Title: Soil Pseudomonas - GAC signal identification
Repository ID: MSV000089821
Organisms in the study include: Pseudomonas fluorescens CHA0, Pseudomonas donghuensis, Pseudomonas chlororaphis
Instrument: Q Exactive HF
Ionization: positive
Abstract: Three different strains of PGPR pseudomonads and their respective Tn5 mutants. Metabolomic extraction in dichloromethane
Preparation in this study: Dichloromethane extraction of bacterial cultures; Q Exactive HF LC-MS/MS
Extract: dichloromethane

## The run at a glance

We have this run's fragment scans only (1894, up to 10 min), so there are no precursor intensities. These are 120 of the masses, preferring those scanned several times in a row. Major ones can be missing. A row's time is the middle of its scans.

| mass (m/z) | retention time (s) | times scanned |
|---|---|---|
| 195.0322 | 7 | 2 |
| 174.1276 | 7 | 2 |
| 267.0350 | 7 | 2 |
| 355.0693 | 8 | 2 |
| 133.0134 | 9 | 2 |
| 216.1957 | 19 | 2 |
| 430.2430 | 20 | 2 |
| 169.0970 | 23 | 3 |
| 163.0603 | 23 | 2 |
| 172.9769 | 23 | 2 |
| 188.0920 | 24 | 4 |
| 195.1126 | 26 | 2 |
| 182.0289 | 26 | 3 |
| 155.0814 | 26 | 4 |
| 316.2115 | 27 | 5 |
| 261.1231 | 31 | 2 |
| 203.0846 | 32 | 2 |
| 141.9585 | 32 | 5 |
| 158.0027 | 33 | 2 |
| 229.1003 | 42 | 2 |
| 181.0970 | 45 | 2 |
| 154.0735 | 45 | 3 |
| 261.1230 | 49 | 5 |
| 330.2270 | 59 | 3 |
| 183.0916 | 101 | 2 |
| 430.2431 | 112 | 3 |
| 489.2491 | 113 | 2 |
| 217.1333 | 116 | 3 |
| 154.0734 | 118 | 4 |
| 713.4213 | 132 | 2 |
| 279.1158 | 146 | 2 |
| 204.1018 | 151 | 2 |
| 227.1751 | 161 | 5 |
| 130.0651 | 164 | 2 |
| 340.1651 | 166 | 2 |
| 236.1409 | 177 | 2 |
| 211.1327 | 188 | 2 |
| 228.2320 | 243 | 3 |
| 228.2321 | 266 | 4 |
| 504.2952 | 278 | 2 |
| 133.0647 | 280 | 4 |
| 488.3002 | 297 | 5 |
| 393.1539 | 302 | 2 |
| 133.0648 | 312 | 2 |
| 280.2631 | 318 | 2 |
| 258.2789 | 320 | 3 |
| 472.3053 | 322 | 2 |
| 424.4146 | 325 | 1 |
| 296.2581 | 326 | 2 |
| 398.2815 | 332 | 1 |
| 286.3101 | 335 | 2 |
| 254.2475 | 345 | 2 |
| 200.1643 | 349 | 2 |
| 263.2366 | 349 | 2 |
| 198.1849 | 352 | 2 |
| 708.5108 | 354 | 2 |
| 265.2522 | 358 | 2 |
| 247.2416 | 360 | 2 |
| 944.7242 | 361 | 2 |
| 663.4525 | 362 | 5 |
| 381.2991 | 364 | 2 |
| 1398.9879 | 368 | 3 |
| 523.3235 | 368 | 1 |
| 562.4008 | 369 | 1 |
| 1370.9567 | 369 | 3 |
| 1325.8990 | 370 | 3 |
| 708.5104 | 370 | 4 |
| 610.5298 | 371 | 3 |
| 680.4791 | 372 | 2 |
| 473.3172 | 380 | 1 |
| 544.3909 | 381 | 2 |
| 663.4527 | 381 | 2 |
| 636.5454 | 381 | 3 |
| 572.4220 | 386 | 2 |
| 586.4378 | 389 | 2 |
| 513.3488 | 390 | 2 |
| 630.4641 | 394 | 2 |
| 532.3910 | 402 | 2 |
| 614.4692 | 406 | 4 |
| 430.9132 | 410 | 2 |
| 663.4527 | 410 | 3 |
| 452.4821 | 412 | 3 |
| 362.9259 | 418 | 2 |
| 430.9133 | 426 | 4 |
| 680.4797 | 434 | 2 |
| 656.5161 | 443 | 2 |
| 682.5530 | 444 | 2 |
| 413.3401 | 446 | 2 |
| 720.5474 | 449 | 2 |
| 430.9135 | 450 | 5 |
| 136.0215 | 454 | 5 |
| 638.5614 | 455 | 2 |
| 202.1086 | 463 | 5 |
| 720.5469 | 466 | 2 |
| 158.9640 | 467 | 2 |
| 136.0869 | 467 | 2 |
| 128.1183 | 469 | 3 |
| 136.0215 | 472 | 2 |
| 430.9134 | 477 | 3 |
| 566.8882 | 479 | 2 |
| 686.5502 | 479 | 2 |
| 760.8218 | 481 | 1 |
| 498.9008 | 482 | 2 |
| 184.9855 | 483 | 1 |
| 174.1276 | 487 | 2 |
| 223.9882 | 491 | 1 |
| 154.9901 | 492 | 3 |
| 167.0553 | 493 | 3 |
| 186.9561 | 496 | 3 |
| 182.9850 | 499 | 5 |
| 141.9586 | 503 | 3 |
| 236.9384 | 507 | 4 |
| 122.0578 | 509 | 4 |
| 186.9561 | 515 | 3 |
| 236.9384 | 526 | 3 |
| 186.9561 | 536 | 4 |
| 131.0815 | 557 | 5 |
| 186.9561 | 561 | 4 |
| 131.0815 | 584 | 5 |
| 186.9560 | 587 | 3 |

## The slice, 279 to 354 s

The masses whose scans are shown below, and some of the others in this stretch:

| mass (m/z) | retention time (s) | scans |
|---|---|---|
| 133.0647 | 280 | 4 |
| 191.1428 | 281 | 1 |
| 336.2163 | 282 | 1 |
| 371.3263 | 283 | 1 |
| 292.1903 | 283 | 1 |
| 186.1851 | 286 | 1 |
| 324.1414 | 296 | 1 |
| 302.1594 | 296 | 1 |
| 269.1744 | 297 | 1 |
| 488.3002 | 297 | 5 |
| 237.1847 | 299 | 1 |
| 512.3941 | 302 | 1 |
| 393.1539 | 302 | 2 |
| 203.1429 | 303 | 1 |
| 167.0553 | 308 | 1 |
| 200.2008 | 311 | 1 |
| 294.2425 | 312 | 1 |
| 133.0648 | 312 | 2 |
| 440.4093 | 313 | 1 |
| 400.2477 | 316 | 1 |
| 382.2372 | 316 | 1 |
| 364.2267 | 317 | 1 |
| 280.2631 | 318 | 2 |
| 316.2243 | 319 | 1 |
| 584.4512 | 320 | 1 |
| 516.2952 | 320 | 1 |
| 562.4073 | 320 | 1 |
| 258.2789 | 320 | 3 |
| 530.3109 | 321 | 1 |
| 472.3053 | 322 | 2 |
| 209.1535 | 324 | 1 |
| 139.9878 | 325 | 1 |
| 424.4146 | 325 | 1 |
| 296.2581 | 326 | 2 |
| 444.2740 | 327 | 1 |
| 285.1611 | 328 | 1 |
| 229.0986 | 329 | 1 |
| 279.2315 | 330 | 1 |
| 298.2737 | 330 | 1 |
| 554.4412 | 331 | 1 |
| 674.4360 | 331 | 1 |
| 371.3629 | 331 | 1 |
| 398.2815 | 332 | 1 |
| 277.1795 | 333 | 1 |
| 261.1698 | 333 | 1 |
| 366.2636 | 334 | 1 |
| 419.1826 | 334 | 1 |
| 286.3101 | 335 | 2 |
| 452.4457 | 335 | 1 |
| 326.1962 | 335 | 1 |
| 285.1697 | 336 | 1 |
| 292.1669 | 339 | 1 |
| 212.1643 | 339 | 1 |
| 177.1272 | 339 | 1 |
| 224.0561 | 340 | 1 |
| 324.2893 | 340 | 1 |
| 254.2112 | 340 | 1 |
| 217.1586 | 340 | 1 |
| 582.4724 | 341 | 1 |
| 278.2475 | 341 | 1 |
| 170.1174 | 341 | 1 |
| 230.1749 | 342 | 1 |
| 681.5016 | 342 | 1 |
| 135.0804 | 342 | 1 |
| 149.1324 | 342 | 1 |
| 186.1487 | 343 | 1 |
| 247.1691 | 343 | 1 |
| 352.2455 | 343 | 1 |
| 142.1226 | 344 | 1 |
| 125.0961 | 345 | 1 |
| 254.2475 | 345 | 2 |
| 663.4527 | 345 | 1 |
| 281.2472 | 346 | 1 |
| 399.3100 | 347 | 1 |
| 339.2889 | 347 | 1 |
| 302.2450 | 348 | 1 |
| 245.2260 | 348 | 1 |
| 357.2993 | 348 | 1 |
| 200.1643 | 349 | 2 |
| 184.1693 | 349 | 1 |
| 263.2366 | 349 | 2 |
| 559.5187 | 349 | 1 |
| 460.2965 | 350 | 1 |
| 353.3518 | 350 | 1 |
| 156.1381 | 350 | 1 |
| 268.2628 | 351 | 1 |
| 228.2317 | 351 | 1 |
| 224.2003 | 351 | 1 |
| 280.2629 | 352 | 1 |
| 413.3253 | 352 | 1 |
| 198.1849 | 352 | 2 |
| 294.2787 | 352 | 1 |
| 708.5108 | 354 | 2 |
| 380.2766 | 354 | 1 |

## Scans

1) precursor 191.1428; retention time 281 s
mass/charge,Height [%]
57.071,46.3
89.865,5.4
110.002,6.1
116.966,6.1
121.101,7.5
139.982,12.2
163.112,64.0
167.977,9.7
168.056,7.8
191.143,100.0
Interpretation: Ion formula C13H19O+; adduct and structure open.
Peak formulas, by exact mass:
- m/z 57.071 C4H9+
- m/z 121.101 C9H13+ (C4H6O lost)
- m/z 163.112 C11H15O+ (C2H4 lost)
- m/z 191.143 precursor

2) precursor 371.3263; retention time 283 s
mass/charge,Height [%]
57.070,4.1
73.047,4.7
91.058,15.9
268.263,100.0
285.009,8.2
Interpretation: Ion formula C21H43N2O3+; adduct and structure open.
Peak formulas, by exact mass:
- m/z 57.070 C4H9+
- m/z 268.263 C17H34NO+

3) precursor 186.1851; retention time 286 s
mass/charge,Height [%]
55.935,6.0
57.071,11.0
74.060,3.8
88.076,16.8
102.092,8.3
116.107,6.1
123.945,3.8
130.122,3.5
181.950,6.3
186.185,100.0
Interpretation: Ion C11H24NO+, likely [M+H]+ of C11H23NO; structure open.
Peak formulas, by exact mass:
- m/z 57.071 C4H9+
- m/z 74.060 C3H8NO+
- m/z 88.076 C4H10NO+ (C7H14 lost)
- m/z 102.092 C5H12NO+ (C6H12 lost)
- m/z 116.107 C6H14NO+ (C5H10 lost)
- m/z 130.122 C7H16NO+ (C4H8 lost)
- m/z 186.185 precursor

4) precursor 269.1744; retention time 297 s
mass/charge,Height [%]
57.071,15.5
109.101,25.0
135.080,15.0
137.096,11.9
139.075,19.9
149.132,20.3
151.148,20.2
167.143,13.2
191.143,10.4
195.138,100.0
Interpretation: Ion C15H25O4+, likely [M+H]+ of C15H24O4; structure open.
Peak formulas, by exact mass:
- m/z 57.071 C4H9+
- m/z 109.101 C8H13+
- m/z 135.080 C9H11O+
- m/z 137.096 C9H13O+
- m/z 139.075 C8H11O2+
- m/z 149.132 C11H17+
- m/z 151.148 C11H19+
- m/z 167.143 C11H19O+
- m/z 191.143 C13H19O+ (C2H6O3 lost)
- m/z 195.138 C12H19O2+ (C3H6O2 lost)

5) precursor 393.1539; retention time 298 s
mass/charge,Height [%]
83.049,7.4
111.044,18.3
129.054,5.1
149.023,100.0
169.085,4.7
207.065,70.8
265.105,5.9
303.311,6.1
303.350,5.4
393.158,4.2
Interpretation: Ion formula probably C20H25O8+.
Peak formulas, by exact mass:
- m/z 83.049 C5H7O+
- m/z 111.044 C6H7O2+
- m/z 129.054 C6H9O3+
- m/z 149.023 C8H5O3+
- m/z 207.065 C11H11O4+
- m/z 393.158 precursor
Chance of each structure for C20H24O8 [M+H]+:
- O=C1CCCCC(=O)OCCCOC(=O)c2ccccc2C(=O)OCCCO1 (in silico): 12%
- O=C1CCCCC(=O)OCCCOC(=O)c2ccc(cc2)C(=O)OCCCO1 (in silico): 3%
- not listed: 85%

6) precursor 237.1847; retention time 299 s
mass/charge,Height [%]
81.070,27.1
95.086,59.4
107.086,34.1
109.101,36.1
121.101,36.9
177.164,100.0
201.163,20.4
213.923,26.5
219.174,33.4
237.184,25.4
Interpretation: Ion C15H25O2+, likely [M+H]+ of C15H24O2; structure open.
Peak formulas, by exact mass:
- m/z 81.070 C6H9+
- m/z 95.086 C7H11+
- m/z 107.086 C8H11+
- m/z 109.101 C8H13+
- m/z 121.101 C9H13+
- m/z 177.164 C13H21+ (C2H4O2 lost)
- m/z 201.163 C15H21+ (2 H2O lost)
- m/z 219.174 C15H23O+ (H2O lost)
- m/z 237.184 precursor

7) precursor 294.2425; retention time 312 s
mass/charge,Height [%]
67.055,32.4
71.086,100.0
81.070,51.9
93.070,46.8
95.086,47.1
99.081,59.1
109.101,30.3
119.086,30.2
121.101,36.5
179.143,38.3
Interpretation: Ion formula C18H32NO2+; adduct and structure open.
Peak formulas, by exact mass:
- m/z 67.055 C5H7+
- m/z 71.086 C5H11+
- m/z 81.070 C6H9+
- m/z 93.070 C7H9+
- m/z 95.086 C7H11+
- m/z 99.081 C6H11O+
- m/z 109.101 C8H13+
- m/z 119.086 C9H11+
- m/z 121.101 C9H13+
- m/z 179.143 C12H19O+

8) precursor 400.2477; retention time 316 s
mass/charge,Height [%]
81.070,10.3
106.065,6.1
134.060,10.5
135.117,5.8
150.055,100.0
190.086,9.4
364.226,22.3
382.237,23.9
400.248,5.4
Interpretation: Ion C24H34NO4+, likely [M+H]+ of C24H33NO4; structure open.
Peak formulas, by exact mass:
- m/z 81.070 C6H9+
- m/z 106.065 C7H8N+
- m/z 134.060 C8H8NO+
- m/z 135.117 C10H15+
- m/z 150.055 C8H8NO2+
- m/z 190.086 C11H12NO2+
- m/z 400.248 precursor
Chance of each structure for C24H33NO4 [M+H]+:
- CC(=CCCC(C)=CCc1cc(C(=O)O)ccc1N)CCC=C(C)CCC(=O)O (in silico): 17%
- not listed: 83%

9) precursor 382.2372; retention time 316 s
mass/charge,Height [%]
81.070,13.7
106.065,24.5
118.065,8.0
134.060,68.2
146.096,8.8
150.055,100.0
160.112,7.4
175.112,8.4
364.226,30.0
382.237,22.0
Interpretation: Comes out with scan 8, and together they fit one molecule, C24H33NO4, as [M+H]+ there and [M+H-H2O]+ here. The ion is then C24H32NO3+.
Peak formulas, by exact mass:
- m/z 81.070 C6H9+
- m/z 106.065 C7H8N+
- m/z 118.065 C8H8N+
- m/z 134.060 C8H8NO+
- m/z 146.096 C10H12N+
- m/z 150.055 C8H8NO2+
- m/z 160.112 C11H14N+
- m/z 175.112 C12H15O+
- m/z 382.237 precursor

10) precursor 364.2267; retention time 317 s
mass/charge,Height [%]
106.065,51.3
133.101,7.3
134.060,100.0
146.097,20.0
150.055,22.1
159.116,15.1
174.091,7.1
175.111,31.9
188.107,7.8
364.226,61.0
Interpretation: Comes out with scan 8, and the two masses fit one molecule, C24H33NO4, as [M+H]+ there and [M+H-2H2O]+ here. That would make the ion C24H30NO2+.
Peak formulas, by exact mass:
- m/z 106.065 C7H8N+
- m/z 133.101 C10H13+
- m/z 134.060 C8H8NO+
- m/z 146.097 C10H12N+
- m/z 150.055 C8H8NO2+
- m/z 159.116 C12H15+
- m/z 174.091 C11H12NO+
- m/z 175.111 C12H15O+
- m/z 188.107 C12H14NO+
- m/z 364.226 precursor

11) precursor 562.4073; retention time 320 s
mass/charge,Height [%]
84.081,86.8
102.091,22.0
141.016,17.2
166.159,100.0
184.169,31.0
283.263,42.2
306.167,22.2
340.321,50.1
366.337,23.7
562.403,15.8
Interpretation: Ion C31H57NNaO6+, likely [M+Na]+ of C31H57NO6; structure open.
Peak formulas, by exact mass:
- m/z 84.081 C5H10N+
- m/z 102.091 C5H12NO+
- m/z 141.016 C4H6NaO4+
- m/z 166.159 C11H20N+
- m/z 184.169 C11H22NO+
- m/z 306.167 C15H25NNaO4+
- m/z 340.321 C21H42NO2+
- m/z 366.337 C23H44NO2+
- m/z 562.403 precursor
Chance of each structure for C31H57NO6 [M+Na]+:
- CCCCCCCCCCCCCCCC(=O)OCCN1C(C)(C)CC(OC(=O)CCC(=O)O)CC1(C)C (in silico): 19%
- not listed: 81%

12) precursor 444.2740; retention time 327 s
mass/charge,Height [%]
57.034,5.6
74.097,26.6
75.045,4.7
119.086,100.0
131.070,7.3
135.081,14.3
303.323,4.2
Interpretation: Formula only (level 4): ion C26H38NO5+; adduct uncertain.
Peak formulas, by exact mass:
- m/z 57.034 C3H5O+
- m/z 74.097 C4H12N+
- m/z 75.045 C3H7O2+
- m/z 119.086 C9H11+
- m/z 131.070 C6H11O3+
- m/z 135.081 C9H11O+

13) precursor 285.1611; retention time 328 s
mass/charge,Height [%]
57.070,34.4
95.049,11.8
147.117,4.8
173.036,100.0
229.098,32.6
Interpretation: Ion C15H26O3P+, likely [M+H]+ of C15H25O3P; structure open. Likely class: Benzene and substituted derivatives.
Peak formulas, by exact mass:
- m/z 57.070 C4H9+
- m/z 147.117 C11H15+
- m/z 173.036 C7H10O3P+
- m/z 229.098 C11H18O3P+ (C4H8 lost)
Chance of each structure for C15H25O3P [M+H]+:
- (2,4-ditert-butylphenoxy)-methylphosphinic acid, CC(C)(C)c1ccc(OP(C)(=O)O)c(C(C)(C)C)c1: 32%
- (2,4-ditert-butylphenyl) methyl hydrogen phosphite, COP(O)Oc1ccc(C(C)(C)C)cc1C(C)(C)C: 18%
- not listed: 50%

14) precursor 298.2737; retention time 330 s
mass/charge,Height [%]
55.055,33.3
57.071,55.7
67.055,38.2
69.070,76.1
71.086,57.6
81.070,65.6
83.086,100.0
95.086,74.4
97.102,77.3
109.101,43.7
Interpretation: Ion formula C18H36NO2+; adduct and structure open.
Peak formulas, by exact mass:
- m/z 55.055 C4H7+
- m/z 57.071 C4H9+
- m/z 67.055 C5H7+
- m/z 69.070 C5H9+
- m/z 71.086 C5H11+
- m/z 81.070 C6H9+
- m/z 83.086 C6H11+
- m/z 95.086 C7H11+
- m/z 97.102 C7H13+
- m/z 109.101 C8H13+

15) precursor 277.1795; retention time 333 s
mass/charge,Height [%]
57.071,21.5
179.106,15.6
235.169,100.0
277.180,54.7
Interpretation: Ion formula C17H25O3+; adduct and structure open.
Peak formulas, by exact mass:
- m/z 57.071 C4H9+
- m/z 179.106 C11H15O2+ (C6H10O lost)
- m/z 235.169 C15H23O2+ (C2H2O lost)
- m/z 277.180 precursor

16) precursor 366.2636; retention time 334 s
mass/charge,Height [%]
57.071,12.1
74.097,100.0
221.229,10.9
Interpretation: Ion formula C21H36NO4+; adduct and structure open.
Peak formulas, by exact mass:
- m/z 57.071 C4H9+
- m/z 74.097 C4H12N+
Chance of each structure:
- CCCN(C)C(=O)CCc1cc(OCC(C)C)c(O)c(OCC(C)C)c1 as [M+H]+: 7%
- CC(C)(C)OC(=O)C(O)c1c(C=O)cc(C(C)(C)C)cc1C(C)(C)C as [M+NH4]+: 5%
- not listed: 88%

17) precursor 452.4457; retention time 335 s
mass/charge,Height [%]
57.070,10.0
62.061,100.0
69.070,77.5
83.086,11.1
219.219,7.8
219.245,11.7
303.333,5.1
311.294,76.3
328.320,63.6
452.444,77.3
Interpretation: Ion formula C29H58NO2+; adduct and structure open.
Peak formulas, by exact mass:
- m/z 57.070 C4H9+
- m/z 62.061 C2H8NO+
- m/z 69.070 C5H9+
- m/z 83.086 C6H11+
- m/z 311.294 C20H39O2+
- m/z 328.320 C20H42NO2+
- m/z 452.444 precursor

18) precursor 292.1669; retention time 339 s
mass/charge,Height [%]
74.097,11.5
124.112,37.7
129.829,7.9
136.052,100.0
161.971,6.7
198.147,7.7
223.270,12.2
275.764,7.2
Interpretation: Ion formula C15H27KNO2+; adduct and structure open. Another ion of the same compound would help confirm this.
Peak formulas, by exact mass:
- m/z 74.097 C4H12N+
- m/z 124.112 C8H14N+
- m/z 136.052 C6H11KN+

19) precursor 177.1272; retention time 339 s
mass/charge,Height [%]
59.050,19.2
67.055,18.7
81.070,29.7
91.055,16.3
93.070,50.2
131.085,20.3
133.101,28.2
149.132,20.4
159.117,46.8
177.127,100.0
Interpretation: Ion formula C12H17O+; adduct and structure open.
Peak formulas, by exact mass:
- m/z 59.050 C3H7O+
- m/z 67.055 C5H7+
- m/z 81.070 C6H9+ (C6H8O lost)
- m/z 91.055 C7H7+ (C5H10O lost)
- m/z 93.070 C7H9+ (C5H8O lost)
- m/z 131.085 C10H11+ (C2H6O lost)
- m/z 133.101 C10H13+ (C2H4O lost)
- m/z 149.132 C11H17+ (CO lost)
- m/z 159.117 C12H15+ (H2O lost)
- m/z 177.127 precursor

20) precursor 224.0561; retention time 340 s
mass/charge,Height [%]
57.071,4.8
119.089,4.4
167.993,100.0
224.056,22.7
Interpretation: Ion C11H14NS2+, likely [M+H]+ of C11H13NS2; structure open. Likely class: Benzothiazoles.
Peak formulas, by exact mass:
- m/z 57.071 C4H9+
- m/z 167.993 C7H6NS2+ (C4H8 lost)
- m/z 224.056 precursor
Chance of each structure for C11H13NS2 [M+H]+:
- Butylcaptax, CCCCSc1nc2ccccc2s1: 24%
- 2-tert-butylsulfanyl-1,3-benzothiazole, CC(C)(C)Sc1nc2ccccc2s1: 7%
- 2-(2-methylpropylsulfanyl)-1,3-benzothiazole, CC(C)CSc1nc2ccccc2s1: 5%
- not listed: 64%

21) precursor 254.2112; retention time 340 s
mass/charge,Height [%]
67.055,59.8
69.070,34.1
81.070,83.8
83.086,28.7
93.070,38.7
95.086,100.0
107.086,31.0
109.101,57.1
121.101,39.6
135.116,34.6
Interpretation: Ion formula C15H28NO2+; adduct and structure open.
Peak formulas, by exact mass:
- m/z 67.055 C5H7+
- m/z 69.070 C5H9+
- m/z 81.070 C6H9+
- m/z 83.086 C6H11+
- m/z 93.070 C7H9+
- m/z 95.086 C7H11+
- m/z 107.086 C8H11+
- m/z 109.101 C8H13+
- m/z 121.101 C9H13+
- m/z 135.116 C10H15+

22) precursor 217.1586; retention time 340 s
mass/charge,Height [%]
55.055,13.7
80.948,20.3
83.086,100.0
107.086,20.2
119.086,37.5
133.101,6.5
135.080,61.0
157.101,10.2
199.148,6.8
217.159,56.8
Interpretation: Ion formula C15H21O+; adduct and structure open.
Peak formulas, by exact mass:
- m/z 55.055 C4H7+
- m/z 83.086 C6H11+
- m/z 107.086 C8H11+
- m/z 119.086 C9H11+ (C6H10O lost)
- m/z 133.101 C10H13+ (C5H8O lost)
- m/z 135.080 C9H11O+ (C6H10 lost)
- m/z 157.101 C12H13+ (C3H8O lost)
- m/z 199.148 C15H19+ (H2O lost)
- m/z 217.159 precursor

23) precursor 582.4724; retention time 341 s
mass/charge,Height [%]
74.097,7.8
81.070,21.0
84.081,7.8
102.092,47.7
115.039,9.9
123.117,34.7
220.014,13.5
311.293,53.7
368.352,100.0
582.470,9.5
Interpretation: Ion formula C34H64NO6+; adduct and structure open.
Peak formulas, by exact mass:
- m/z 74.097 C4H12N+
- m/z 81.070 C6H9+
- m/z 84.081 C5H10N+
- m/z 102.092 C5H12NO+
- m/z 115.039 C5H7O3+
- m/z 123.117 C9H15+
- m/z 368.352 C23H46NO2+
- m/z 582.470 precursor

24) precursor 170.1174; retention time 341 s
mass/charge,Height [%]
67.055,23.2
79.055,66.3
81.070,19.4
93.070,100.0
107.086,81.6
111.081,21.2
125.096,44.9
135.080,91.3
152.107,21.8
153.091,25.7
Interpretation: Ion formula C9H16NO2+; adduct and structure open.
Peak formulas, by exact mass:
- m/z 67.055 C5H7+
- m/z 79.055 C6H7+ (C3H9NO2 lost)
- m/z 81.070 C6H9+ (C3H7NO2 lost)
- m/z 93.070 C7H9+ (C2H7NO2 lost)
- m/z 107.086 C8H11+ (CH5NO2 lost)
- m/z 111.081 C7H11O+ (C2H5NO lost)
- m/z 125.096 C8H13O+ (CH3NO lost)
- m/z 135.080 C9H11O+ (H2O + NH3 lost)
- m/z 152.107 C9H14NO+ (H2O lost)
- m/z 153.091 C9H13O2+ (NH3 lost)

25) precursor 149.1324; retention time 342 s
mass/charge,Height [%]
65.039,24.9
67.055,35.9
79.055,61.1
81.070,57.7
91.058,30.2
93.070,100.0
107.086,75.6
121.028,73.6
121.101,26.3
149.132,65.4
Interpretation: Ion formula C11H17+; adduct and structure open.
Peak formulas, by exact mass:
- m/z 65.039 C5H5+ (C6H12 lost)
- m/z 67.055 C5H7+ (C6H10 lost)
- m/z 79.055 C6H7+ (C5H10 lost)
- m/z 81.070 C6H9+ (C5H8 lost)
- m/z 93.070 C7H9+ (C4H8 lost)
- m/z 107.086 C8H11+ (C3H6 lost)
- m/z 121.101 C9H13+ (C2H4 lost)
- m/z 149.132 precursor

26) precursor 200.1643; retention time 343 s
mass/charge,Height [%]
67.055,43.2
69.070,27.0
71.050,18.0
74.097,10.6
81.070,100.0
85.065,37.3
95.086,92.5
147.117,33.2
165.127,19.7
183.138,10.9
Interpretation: Ion formula C11H22NO2+; adduct and structure open.
Peak formulas, by exact mass:
- m/z 67.055 C5H7+
- m/z 69.070 C5H9+
- m/z 71.050 C4H7O+
- m/z 74.097 C4H12N+
- m/z 81.070 C6H9+
- m/z 85.065 C5H9O+
- m/z 95.086 C7H11+
- m/z 147.117 C11H15+ (2 H2O + NH3 lost)
- m/z 165.127 C11H17O+ (H2O + NH3 lost)
- m/z 183.138 C11H19O2+ (NH3 lost)

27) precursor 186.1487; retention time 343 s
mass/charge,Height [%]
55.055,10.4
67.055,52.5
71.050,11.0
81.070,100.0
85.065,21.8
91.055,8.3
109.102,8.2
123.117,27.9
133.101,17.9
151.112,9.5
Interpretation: Ion formula C10H20NO2+; adduct and structure open.
Peak formulas, by exact mass:
- m/z 55.055 C4H7+
- m/z 67.055 C5H7+
- m/z 71.050 C4H7O+
- m/z 81.070 C6H9+
- m/z 85.065 C5H9O+
- m/z 91.055 C7H7+
- m/z 109.102 C8H13+ (C2H7NO2 lost)
- m/z 123.117 C9H15+ (CH5NO2 lost)
- m/z 133.101 C10H13+ (2 H2O + NH3 lost)
- m/z 151.112 C10H15O+ (H2O + NH3 lost)

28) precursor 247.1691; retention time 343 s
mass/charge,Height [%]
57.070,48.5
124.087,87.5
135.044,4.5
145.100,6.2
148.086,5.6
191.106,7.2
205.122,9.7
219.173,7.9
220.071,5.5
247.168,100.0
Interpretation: The ion at 124.087 would be the monomer if this is a proton-bound dimer. Losses from the precursor: C3H6 to 205.122. No formula scored well. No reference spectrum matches.

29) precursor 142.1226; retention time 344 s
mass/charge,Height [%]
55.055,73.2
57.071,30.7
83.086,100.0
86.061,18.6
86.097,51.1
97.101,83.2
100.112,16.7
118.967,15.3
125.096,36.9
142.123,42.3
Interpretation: Ion formula C8H16NO+; adduct and structure open.
Peak formulas, by exact mass:
- m/z 55.055 C4H7+ (C4H9NO lost)
- m/z 57.071 C4H9+ (C4H7NO lost)
- m/z 83.086 C6H11+ (C2H5NO lost)
- m/z 86.061 C4H8NO+ (C4H8 lost)
- m/z 86.097 C5H12N+ (C3H4O lost)
- m/z 97.101 C7H13+ (CH3NO lost)
- m/z 100.112 C6H14N+ (C2H2O lost)
- m/z 125.096 C8H13O+ (NH3 lost)
- m/z 142.123 precursor

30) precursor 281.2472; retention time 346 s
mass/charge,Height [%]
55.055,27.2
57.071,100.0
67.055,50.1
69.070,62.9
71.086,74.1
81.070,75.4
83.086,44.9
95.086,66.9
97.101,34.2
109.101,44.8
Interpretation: Ion formula C18H33O2+; adduct and structure open.
Peak formulas, by exact mass:
- m/z 55.055 C4H7+
- m/z 57.071 C4H9+
- m/z 67.055 C5H7+
- m/z 69.070 C5H9+
- m/z 71.086 C5H11+
- m/z 81.070 C6H9+
- m/z 83.086 C6H11+
- m/z 95.086 C7H11+
- m/z 97.101 C7H13+
- m/z 109.101 C8H13+

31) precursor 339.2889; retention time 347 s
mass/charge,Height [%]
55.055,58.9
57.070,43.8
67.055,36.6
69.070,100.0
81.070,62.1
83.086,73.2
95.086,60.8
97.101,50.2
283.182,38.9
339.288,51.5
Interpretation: Ion formula C21H39O3+; adduct and structure open. Likely class: Glycerolipids.
Peak formulas, by exact mass:
- m/z 55.055 C4H7+
- m/z 57.070 C4H9+
- m/z 67.055 C5H7+
- m/z 69.070 C5H9+
- m/z 81.070 C6H9+
- m/z 83.086 C6H11+
- m/z 95.086 C7H11+
- m/z 97.101 C7H13+
- m/z 339.288 precursor

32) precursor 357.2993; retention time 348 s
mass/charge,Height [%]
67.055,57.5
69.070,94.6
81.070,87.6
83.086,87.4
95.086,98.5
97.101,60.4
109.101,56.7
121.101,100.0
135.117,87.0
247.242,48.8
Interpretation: A weak lead: MG 18:1, C21H40O4, [M+H]+.
Peak formulas, by exact mass:
- m/z 67.055 C5H7+
- m/z 69.070 C5H9+
- m/z 81.070 C6H9+
- m/z 83.086 C6H11+
- m/z 95.086 C7H11+
- m/z 97.101 C7H13+
- m/z 109.101 C8H13+
- m/z 121.101 C9H13+
- m/z 135.117 C10H15+
- m/z 247.242 C18H31+

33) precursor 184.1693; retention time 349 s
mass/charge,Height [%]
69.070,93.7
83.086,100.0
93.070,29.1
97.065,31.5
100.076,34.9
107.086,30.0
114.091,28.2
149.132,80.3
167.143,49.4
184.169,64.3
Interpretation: Ion formula C11H22NO+; adduct and structure open.
Peak formulas, by exact mass:
- m/z 69.070 C5H9+
- m/z 83.086 C6H11+
- m/z 93.070 C7H9+
- m/z 97.065 C6H9O+ (C5H13N lost)
- m/z 100.076 C5H10NO+ (C6H12 lost)
- m/z 107.086 C8H11+
- m/z 114.091 C6H12NO+ (C5H10 lost)
- m/z 149.132 C11H17+ (H2O + NH3 lost)
- m/z 167.143 C11H19O+ (NH3 lost)
- m/z 184.169 precursor

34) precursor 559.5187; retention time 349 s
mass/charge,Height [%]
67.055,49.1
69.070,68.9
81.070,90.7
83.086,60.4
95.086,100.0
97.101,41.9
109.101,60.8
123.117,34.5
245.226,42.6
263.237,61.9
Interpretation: Ion formula C36H67N2O2+; adduct and structure open.
Peak formulas, by exact mass:
- m/z 67.055 C5H7+
- m/z 69.070 C5H9+
- m/z 81.070 C6H9+
- m/z 83.086 C6H11+
- m/z 95.086 C7H11+
- m/z 97.101 C7H13+
- m/z 109.101 C8H13+
- m/z 123.117 C9H15+
- m/z 245.226 C18H29+
- m/z 263.237 C18H31O+

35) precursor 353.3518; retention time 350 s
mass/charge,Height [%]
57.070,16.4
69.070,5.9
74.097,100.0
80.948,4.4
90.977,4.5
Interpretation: Candidate ion formulas, none certain: C22H45N2O+, score 0.72. The first would be C22H44N2O as [M+H]+. Assuming C22H45N2O+: fragments: 74.097 C4H12N+, 69.070 C5H9+, 57.070 C4H9+. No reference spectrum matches.

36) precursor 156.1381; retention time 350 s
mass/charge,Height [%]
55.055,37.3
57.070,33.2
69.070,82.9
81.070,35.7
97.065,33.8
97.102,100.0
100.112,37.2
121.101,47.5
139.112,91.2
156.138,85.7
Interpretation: Ion formula C9H18NO+; adduct and structure open.
Peak formulas, by exact mass:
- m/z 55.055 C4H7+
- m/z 57.070 C4H9+ (C5H9NO lost)
- m/z 69.070 C5H9+ (C4H9NO lost)
- m/z 81.070 C6H9+ (C3H9NO lost)
- m/z 97.065 C6H9O+ (C3H9N lost)
- m/z 97.102 C7H13+ (C2H5NO lost)
- m/z 100.112 C6H14N+ (C3H4O lost)
- m/z 121.101 C9H13+ (H2O + NH3 lost)
- m/z 139.112 C9H15O+ (NH3 lost)
- m/z 156.138 precursor

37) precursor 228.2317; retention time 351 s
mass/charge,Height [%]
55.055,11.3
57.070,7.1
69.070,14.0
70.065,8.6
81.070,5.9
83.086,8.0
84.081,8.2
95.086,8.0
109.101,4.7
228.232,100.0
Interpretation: Ion C14H30NO+, likely [M+H]+ of C14H29NO; structure open.
Peak formulas, by exact mass:
- m/z 55.055 C4H7+
- m/z 57.070 C4H9+
- m/z 69.070 C5H9+
- m/z 70.065 C4H8N+
- m/z 81.070 C6H9+
- m/z 83.086 C6H11+
- m/z 84.081 C5H10N+
- m/z 95.086 C7H11+
- m/z 109.101 C8H13+
- m/z 228.232 precursor

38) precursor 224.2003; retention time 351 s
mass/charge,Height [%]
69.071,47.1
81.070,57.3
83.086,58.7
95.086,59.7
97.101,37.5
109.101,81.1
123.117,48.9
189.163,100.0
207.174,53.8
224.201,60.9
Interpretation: Ion formula C14H26NO+; adduct and structure open.
Peak formulas, by exact mass:
- m/z 69.071 C5H9+
- m/z 81.070 C6H9+
- m/z 83.086 C6H11+
- m/z 95.086 C7H11+
- m/z 97.101 C7H13+
- m/z 109.101 C8H13+
- m/z 123.117 C9H15+
- m/z 189.163 C14H21+ (H2O + NH3 lost)
- m/z 207.174 C14H23O+ (NH3 lost)
- m/z 224.201 precursor

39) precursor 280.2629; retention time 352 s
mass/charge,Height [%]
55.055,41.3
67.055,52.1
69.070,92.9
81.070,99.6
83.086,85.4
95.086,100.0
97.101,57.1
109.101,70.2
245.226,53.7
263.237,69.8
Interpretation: A weak lead: FA 18:2 amide, C18H33NO, [M+H]+.
Peak formulas, by exact mass:
- m/z 55.055 C4H7+
- m/z 67.055 C5H7+
- m/z 69.070 C5H9+
- m/z 81.070 C6H9+
- m/z 83.086 C6H11+
- m/z 95.086 C7H11+
- m/z 97.101 C7H13+
- m/z 109.101 C8H13+
- m/z 245.226 C18H29+ (H2O + NH3 lost)
- m/z 263.237 C18H31O+ (NH3 lost)

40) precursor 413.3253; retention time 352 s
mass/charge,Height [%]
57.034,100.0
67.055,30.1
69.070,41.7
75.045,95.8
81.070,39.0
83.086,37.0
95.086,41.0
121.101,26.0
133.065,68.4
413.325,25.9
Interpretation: Ion formula C24H45O5+; adduct and structure open.
Peak formulas, by exact mass:
- m/z 57.034 C3H5O+
- m/z 67.055 C5H7+
- m/z 69.070 C5H9+
- m/z 75.045 C3H7O2+
- m/z 81.070 C6H9+
- m/z 83.086 C6H11+
- m/z 95.086 C7H11+
- m/z 121.101 C9H13+
- m/z 133.065 C9H9O+
- m/z 413.325 precursor

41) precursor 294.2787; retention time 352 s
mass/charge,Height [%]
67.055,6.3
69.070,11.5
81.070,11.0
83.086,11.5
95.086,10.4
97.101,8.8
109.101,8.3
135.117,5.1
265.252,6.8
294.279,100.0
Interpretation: Ion formula C19H36NO+; adduct and structure open.
Peak formulas, by exact mass:
- m/z 67.055 C5H7+
- m/z 69.070 C5H9+
- m/z 81.070 C6H9+
- m/z 83.086 C6H11+
- m/z 95.086 C7H11+
- m/z 97.101 C7H13+
- m/z 109.101 C8H13+
- m/z 135.117 C10H15+
- m/z 294.279 precursor

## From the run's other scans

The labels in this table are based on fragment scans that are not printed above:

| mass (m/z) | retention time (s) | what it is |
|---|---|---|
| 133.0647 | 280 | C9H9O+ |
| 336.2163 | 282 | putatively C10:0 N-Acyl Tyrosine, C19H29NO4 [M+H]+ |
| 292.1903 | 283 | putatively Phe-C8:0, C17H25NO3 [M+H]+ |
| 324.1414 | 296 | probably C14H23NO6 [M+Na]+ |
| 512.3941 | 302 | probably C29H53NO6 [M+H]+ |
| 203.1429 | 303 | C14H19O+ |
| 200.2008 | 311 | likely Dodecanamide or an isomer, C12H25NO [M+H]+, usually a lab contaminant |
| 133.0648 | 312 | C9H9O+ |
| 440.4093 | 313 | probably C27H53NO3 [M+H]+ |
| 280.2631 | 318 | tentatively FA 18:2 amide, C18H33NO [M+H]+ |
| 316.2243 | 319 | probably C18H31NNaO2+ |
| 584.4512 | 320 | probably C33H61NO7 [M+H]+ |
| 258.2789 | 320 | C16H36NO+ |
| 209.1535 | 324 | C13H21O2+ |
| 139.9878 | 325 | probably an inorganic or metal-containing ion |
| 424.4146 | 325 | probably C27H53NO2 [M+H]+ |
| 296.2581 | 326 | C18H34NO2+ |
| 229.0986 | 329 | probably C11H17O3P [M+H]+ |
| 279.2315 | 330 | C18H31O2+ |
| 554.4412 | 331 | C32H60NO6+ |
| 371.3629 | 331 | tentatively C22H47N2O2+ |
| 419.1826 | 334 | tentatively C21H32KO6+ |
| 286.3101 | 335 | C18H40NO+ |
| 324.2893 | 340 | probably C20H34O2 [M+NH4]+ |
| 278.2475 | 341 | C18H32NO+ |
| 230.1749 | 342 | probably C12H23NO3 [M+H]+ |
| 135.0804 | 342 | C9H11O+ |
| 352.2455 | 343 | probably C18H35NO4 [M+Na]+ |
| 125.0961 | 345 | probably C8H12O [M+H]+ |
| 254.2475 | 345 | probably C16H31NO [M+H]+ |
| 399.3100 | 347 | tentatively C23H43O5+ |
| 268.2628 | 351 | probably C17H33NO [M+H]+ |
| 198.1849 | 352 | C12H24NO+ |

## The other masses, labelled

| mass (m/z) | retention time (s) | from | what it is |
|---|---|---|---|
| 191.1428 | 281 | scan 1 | C13H19O+ |
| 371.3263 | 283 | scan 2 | C21H43N2O3+ |
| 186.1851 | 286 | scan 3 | probably C11H23NO [M+H]+ |
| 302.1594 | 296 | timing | probably [M+H]+ of the molecule that gives 324.1414 (C14H23NO6) |
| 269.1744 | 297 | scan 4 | probably C15H24O4 [M+H]+ |
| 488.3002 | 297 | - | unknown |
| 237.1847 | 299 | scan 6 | probably C15H24O2 [M+H]+ |
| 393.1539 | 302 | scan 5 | tentatively C20H25O8+ |
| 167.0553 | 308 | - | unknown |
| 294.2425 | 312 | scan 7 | C18H32NO2+ |
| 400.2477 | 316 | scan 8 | probably C24H33NO4 [M+H]+ |
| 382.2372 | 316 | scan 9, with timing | probably [M+H-H2O]+ of the molecule that gives 400.2477 (C24H33NO4) |
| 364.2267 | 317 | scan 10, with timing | probably [M+H-2H2O]+ of the molecule that gives 400.2477 (C24H33NO4) |
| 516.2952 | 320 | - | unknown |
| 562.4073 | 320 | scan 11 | probably C31H57NO6 [M+Na]+ |
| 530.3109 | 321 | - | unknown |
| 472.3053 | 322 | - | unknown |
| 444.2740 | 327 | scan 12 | C26H38NO5+ |
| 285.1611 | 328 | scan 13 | probably C15H25O3P [M+H]+ |
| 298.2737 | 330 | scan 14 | C18H36NO2+ |
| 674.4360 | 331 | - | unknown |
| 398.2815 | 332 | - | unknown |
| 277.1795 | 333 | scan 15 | C17H25O3+ |
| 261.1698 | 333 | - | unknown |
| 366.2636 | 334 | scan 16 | C21H36NO4+ |
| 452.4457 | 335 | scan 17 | C29H58NO2+ |
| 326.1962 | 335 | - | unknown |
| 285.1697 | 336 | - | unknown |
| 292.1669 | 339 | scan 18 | probably C15H27KNO2+ |
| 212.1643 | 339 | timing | probably [M+H-H2O]+ of the molecule that gives 230.1749 (C12H23NO3) |
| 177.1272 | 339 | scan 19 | C12H17O+ |
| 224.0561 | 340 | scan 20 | probably C11H13NS2 [M+H]+ |
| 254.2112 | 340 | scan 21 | C15H28NO2+ |
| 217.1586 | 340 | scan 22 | C15H21O+ |
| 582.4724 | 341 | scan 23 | C34H64NO6+ |
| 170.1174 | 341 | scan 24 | C9H16NO2+ |
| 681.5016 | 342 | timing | probably [2M+Na]+ of the molecule that gives 352.2455 (C18H35NO4) |
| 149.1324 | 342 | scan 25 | C11H17+ |
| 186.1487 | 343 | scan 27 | C10H20NO2+ |
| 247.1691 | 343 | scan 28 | unknown |
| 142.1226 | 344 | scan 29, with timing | probably [M+NH4]+ of the molecule that gives 125.0961 (C8H12O) |
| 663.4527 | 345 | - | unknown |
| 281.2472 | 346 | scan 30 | C18H33O2+ |
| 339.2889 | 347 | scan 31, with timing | probably [M+H-H2O]+ of the molecule that gives 357.2993 (tentatively MG 18:1) |
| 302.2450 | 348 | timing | probably [M+Na]+ of the molecule that gives 280.2629 (tentatively FA 18:2 amide) |
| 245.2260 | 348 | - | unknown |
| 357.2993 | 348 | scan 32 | tentatively MG 18:1, C21H40O4 [M+H]+ |
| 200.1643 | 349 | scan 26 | C11H22NO2+ |
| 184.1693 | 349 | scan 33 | C11H22NO+ |
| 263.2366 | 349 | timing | probably [M+H-NH3]+ of the molecule that gives 280.2629 (tentatively FA 18:2 amide) |
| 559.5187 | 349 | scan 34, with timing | probably [2M+H]+ of the molecule that gives 280.2629 (tentatively FA 18:2 amide) |
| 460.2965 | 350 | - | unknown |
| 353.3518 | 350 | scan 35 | unknown |
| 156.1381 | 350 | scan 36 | C9H18NO+ |
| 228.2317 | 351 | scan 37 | probably C14H29NO [M+H]+ |
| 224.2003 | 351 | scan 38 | C14H26NO+ |
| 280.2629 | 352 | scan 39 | tentatively FA 18:2 amide, C18H33NO [M+H]+ |
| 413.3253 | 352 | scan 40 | C24H45O5+ |
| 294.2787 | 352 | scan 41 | C19H36NO+ |
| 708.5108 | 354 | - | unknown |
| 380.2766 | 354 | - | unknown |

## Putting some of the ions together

- At 296 s, 2 masses probably come from one molecule, C14H23NO6: 324.1414 [M+Na]+ and 302.1594 [M+H]+.
- At 316 s, 3 masses probably come from one molecule, C24H33NO4: 400.2477 [M+H]+, 382.2372 [M+H-H2O]+ and 364.2267 [M+H-2H2O]+.
- At 342 s, 2 masses probably come from one molecule, C12H23NO3: 230.1749 [M+H]+ and 212.1643 [M+H-H2O]+.
- At 343 s, 2 masses probably come from one molecule, C18H35NO4: 352.2455 [M+Na]+ and 681.5016 [2M+Na]+.
- At 345 s, 2 masses probably come from one molecule, C8H12O: 125.0961 [M+H]+ and 142.1226 [M+NH4]+.
- At 348 s, 2 masses probably come from one molecule, tentatively MG 18:1 (C21H40O4): 357.2993 [M+H]+ and 339.2889 [M+H-H2O]+.
- At 352 s, 4 masses probably come from one molecule, tentatively FA 18:2 amide (C18H33NO): 280.2629 [M+H]+, 302.2450 [M+Na]+, 559.5187 [2M+H]+ and 263.2366 [M+H-NH3]+.